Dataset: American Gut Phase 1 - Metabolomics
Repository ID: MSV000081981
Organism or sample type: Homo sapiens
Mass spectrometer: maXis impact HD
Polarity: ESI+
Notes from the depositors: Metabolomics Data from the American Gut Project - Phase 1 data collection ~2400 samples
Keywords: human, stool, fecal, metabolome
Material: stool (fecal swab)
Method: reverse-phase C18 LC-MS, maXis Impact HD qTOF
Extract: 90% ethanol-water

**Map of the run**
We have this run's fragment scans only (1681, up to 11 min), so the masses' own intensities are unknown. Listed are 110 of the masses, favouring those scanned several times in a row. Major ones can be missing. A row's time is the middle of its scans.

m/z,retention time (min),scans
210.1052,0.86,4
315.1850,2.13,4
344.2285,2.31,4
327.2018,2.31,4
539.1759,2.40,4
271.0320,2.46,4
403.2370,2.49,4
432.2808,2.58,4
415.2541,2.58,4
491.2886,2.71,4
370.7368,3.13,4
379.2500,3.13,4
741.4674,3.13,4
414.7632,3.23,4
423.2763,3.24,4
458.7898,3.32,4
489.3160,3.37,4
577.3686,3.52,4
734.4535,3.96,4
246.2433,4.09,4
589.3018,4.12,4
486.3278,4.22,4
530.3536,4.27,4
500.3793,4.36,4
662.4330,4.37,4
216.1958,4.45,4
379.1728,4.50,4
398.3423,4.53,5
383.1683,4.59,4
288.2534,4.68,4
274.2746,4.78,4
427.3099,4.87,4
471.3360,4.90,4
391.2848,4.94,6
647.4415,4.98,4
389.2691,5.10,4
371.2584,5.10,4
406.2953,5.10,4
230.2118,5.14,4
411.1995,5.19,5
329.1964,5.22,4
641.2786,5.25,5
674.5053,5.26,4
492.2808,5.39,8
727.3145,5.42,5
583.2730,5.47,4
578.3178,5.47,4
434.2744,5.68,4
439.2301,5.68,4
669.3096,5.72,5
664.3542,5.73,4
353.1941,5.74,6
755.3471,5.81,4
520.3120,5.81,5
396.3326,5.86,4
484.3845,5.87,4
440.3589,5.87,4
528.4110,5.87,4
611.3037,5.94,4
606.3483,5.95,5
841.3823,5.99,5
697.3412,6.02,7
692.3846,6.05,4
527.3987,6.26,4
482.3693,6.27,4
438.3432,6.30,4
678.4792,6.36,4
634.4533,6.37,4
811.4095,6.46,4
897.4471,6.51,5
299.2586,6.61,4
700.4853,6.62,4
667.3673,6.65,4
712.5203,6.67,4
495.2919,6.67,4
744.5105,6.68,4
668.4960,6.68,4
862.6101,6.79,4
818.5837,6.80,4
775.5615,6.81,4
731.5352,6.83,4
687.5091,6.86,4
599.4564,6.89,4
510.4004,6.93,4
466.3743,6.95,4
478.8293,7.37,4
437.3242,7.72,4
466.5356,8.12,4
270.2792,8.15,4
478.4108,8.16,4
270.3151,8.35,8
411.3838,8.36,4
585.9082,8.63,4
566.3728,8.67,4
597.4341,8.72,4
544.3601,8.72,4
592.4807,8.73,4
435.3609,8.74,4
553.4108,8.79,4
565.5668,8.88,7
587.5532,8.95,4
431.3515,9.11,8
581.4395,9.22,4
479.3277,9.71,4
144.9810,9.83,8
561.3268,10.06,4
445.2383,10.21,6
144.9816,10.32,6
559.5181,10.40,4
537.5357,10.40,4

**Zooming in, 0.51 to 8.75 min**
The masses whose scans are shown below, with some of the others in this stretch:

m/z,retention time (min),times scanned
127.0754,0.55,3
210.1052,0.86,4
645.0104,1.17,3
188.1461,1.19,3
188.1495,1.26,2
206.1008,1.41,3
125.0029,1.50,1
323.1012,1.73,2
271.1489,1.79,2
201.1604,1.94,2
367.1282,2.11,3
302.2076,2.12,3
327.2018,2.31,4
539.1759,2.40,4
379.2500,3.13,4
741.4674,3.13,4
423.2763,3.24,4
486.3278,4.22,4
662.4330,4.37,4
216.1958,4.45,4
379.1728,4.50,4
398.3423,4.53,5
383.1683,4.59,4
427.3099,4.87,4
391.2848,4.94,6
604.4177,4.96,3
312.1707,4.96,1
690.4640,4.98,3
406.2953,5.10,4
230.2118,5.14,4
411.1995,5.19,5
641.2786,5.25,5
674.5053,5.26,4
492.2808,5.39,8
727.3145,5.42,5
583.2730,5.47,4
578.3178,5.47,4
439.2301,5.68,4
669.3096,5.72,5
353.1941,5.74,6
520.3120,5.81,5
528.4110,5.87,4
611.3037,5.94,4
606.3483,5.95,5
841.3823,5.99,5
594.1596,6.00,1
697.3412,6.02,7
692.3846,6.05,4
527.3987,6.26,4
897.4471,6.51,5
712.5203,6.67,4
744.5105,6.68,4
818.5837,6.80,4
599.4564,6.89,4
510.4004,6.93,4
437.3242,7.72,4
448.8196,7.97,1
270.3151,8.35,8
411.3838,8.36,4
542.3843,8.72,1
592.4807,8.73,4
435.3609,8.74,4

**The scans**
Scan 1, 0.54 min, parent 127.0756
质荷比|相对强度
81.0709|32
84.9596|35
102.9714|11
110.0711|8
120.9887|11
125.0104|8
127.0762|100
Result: Losses from the precursor: CH2O2 to 81.0709. Ion formula C7H11O2+; adduct and structure open. A better scan would help confirm this.

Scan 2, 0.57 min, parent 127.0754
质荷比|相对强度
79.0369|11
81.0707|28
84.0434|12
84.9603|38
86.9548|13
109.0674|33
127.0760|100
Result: Losses from the precursor: CH2O2 to 81.0707. C7H11O2+; most likely C7H10O2 as [M+H]+. No structure assigned.

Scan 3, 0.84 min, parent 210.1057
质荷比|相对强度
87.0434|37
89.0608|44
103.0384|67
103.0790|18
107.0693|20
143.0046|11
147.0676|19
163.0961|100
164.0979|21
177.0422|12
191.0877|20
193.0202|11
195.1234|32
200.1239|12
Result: Small ions: 107.0693 C4H11O3+. No formula scored well. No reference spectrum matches.

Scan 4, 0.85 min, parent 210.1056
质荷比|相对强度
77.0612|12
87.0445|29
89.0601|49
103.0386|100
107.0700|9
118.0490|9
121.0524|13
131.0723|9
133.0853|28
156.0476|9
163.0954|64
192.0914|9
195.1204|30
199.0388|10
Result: Small ions: 118.0490 C4H8NO3+. No formula scored well. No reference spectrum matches.

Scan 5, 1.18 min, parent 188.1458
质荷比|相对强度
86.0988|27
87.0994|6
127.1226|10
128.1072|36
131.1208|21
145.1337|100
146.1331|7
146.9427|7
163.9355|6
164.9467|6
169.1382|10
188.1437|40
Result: No formula scored well. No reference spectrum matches.

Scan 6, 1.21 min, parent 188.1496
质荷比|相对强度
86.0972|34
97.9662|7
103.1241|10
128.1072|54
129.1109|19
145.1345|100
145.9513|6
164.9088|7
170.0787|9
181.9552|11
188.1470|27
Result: No formula scored well. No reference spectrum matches.

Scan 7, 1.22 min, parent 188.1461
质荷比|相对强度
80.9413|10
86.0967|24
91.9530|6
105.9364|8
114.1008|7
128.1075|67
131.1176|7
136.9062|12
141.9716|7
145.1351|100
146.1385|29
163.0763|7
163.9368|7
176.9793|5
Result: Small ions: 86.0967 C5H12N+. Commonly read as 86.0967 (leucine or isoleucine immonium), though other structures fit. No formula scored well. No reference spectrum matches.

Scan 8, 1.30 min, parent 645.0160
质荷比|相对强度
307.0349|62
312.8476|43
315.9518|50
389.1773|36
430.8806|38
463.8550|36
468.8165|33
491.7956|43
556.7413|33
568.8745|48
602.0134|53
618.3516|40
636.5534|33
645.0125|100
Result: Likely inorganic or metal-containing ion. Estimated probability 0.65.

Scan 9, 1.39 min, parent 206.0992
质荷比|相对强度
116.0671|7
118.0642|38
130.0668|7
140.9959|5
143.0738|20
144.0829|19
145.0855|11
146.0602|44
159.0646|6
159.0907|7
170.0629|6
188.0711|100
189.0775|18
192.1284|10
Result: Small ions: 118.0642 C8H8N+. No formula scored well. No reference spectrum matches.

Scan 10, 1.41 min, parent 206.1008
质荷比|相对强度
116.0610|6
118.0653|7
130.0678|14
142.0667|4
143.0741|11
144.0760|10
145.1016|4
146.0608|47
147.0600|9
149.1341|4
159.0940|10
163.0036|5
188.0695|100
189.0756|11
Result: Small ions: 144.0760 C5H10N3O2+, 118.0653 C8H8N+. No formula scored well. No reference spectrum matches.

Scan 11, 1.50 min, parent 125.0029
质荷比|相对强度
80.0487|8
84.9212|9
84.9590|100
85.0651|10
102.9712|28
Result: Likely inorganic or metal-containing ion. Estimated probability 0.65.

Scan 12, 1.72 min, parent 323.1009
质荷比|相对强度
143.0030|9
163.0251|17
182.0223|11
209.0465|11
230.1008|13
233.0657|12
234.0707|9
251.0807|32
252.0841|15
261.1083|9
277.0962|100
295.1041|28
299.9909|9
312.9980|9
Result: Losses from the precursor: CH2O2 to 277.0962. Ion formula probably C18H15N2O4+. A better scan would help confirm this. Estimated probability 0.72.

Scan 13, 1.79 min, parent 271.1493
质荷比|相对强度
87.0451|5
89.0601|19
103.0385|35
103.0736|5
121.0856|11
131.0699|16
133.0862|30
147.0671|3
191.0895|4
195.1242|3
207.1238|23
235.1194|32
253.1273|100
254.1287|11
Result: Small ions: 121.0856 C5H13O3+, 103.0385 C4H7O3+, 89.0601 C4H9O2+. Commonly read as 89.0601 (polyethylene glycol unit), though other structures fit. No formula scored well. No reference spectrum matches.

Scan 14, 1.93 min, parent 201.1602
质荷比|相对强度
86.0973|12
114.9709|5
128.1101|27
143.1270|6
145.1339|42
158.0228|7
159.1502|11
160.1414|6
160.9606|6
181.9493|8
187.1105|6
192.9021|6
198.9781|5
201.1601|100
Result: Losses from the precursor: C2H2O to 159.1502. C10H21N2O2+; most likely C10H20N2O2 as [M+H]+. No structure assigned.

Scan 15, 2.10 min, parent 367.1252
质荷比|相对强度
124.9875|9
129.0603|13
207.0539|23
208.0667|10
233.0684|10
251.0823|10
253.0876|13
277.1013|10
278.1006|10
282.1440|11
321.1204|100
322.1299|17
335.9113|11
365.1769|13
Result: Losses from the precursor: CH2O2 to 321.1204. C18H18F3N2O3+; most likely C18H17F3N2O3 as [M+H]+. No structure assigned. A better scan would help confirm this. Estimated probability 0.80.
Possible structures for C18H17F3N2O3 [M+H]+ (probability): Ridogrel, O=C(O)CCCCON=C(c1cccnc1)c1cccc(C(F)(F)F)c1, p=0.25 | something else, p=0.75

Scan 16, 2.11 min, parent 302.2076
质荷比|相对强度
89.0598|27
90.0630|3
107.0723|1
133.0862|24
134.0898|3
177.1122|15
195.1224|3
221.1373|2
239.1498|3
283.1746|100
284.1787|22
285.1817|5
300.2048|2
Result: Reads as magnesium adduct ion (MgC16H31O2Na+). Estimated probability 0.53.

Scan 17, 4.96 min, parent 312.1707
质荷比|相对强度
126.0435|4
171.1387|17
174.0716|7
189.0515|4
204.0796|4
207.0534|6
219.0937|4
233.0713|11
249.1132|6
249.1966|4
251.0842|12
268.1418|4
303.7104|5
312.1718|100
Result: Small ions: 171.1387 C10H19O2+. No formula scored well. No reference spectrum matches.

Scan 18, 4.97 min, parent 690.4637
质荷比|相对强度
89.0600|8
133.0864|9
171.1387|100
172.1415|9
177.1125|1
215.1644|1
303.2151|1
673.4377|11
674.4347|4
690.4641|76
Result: Losses from the precursor: NH3 to 673.4377. Assigned ions: 673.4377 C32H65O14+, 89.0600 C4H9O2+. Ion formula C32H68NO14+; adduct and structure open.

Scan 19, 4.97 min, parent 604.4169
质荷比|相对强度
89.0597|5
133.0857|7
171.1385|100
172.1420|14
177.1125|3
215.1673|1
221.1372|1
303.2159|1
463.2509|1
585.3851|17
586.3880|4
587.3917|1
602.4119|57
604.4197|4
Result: Small ions: 171.1385 C10H19O2+, 89.0597 C4H9O2+. No formula scored well. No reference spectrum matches.

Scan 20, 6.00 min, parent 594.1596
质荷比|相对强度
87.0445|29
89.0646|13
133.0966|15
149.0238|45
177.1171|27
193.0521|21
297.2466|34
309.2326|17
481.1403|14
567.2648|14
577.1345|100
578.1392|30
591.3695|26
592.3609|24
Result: Losses from the precursor: NH3 to 577.1345. Small ions: 87.0445 C4H7O2+. No formula scored well. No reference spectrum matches.

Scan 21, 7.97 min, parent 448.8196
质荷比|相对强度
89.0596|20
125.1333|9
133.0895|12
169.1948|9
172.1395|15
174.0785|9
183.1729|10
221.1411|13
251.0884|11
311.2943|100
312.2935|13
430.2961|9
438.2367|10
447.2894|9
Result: Small ions: 169.1948 C12H25+, 89.0596 C4H9O2+. Commonly read as 89.0596 (polyethylene glycol unit), though other structures fit. No formula scored well. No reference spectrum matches.

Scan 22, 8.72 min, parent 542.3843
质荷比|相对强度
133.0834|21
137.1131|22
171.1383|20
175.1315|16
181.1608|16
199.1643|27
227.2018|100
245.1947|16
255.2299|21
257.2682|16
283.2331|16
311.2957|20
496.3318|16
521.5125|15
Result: Small ions: 171.1383 C10H19O2+. No formula scored well. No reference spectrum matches.

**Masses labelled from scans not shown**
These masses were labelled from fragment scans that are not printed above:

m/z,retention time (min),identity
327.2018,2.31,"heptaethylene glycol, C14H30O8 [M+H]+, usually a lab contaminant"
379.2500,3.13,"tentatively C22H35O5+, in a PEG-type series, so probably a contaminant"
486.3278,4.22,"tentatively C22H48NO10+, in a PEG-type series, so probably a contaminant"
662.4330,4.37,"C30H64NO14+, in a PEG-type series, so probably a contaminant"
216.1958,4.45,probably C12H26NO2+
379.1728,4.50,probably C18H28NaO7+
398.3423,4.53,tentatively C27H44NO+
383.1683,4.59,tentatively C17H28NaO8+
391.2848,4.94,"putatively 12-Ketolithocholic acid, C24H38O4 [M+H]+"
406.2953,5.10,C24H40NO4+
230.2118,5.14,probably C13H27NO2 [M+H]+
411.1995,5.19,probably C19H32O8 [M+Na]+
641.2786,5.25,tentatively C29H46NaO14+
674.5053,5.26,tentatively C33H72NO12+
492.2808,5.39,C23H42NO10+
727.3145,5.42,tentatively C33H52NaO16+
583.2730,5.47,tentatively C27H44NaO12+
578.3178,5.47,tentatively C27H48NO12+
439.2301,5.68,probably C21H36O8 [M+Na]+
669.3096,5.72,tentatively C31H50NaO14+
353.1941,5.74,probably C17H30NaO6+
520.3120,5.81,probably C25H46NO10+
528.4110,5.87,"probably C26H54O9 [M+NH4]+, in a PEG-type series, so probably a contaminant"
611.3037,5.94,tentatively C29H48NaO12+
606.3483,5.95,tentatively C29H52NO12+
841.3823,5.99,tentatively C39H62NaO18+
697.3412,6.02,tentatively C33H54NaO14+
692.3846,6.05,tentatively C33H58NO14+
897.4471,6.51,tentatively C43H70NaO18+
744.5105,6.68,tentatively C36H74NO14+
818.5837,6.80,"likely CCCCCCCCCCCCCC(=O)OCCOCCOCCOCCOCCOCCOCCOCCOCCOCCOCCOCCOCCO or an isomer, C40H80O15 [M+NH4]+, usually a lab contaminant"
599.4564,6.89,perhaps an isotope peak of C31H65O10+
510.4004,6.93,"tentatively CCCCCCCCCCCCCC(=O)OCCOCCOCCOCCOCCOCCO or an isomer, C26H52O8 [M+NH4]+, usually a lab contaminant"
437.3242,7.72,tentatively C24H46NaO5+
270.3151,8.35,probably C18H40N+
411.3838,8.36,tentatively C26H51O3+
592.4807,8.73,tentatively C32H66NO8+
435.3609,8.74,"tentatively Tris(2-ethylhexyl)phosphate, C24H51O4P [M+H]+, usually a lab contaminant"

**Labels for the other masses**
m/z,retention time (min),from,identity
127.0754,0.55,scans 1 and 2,probably C7H10O2 [M+H]+
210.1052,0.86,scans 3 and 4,unlabelled
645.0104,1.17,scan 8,probably an inorganic or metal-containing ion
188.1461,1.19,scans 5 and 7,unlabelled
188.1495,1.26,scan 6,unlabelled
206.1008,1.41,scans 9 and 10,unlabelled
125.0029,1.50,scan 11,probably an inorganic or metal-containing ion
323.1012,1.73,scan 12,tentatively C18H15N2O4+
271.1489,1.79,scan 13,unlabelled
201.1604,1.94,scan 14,probably C10H20N2O2 [M+H]+
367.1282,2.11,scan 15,probably C18H17F3N2O3 [M+H]+
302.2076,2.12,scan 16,probably a magnesium adduct ion
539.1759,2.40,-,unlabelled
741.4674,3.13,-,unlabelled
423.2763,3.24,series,"probably a PEG-type polymer or detergent, in a series 44.026 Da apart in neutral mass"
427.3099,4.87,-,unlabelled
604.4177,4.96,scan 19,unlabelled
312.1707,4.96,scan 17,unlabelled
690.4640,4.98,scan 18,"probably C32H68NO14+, in a PEG-type series, so probably a contaminant"
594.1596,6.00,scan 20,unlabelled
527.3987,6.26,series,"probably a PEG-type polymer or detergent, in a series 44.026 Da apart in neutral mass"
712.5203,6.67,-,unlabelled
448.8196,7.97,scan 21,unlabelled
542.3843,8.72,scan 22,unlabelled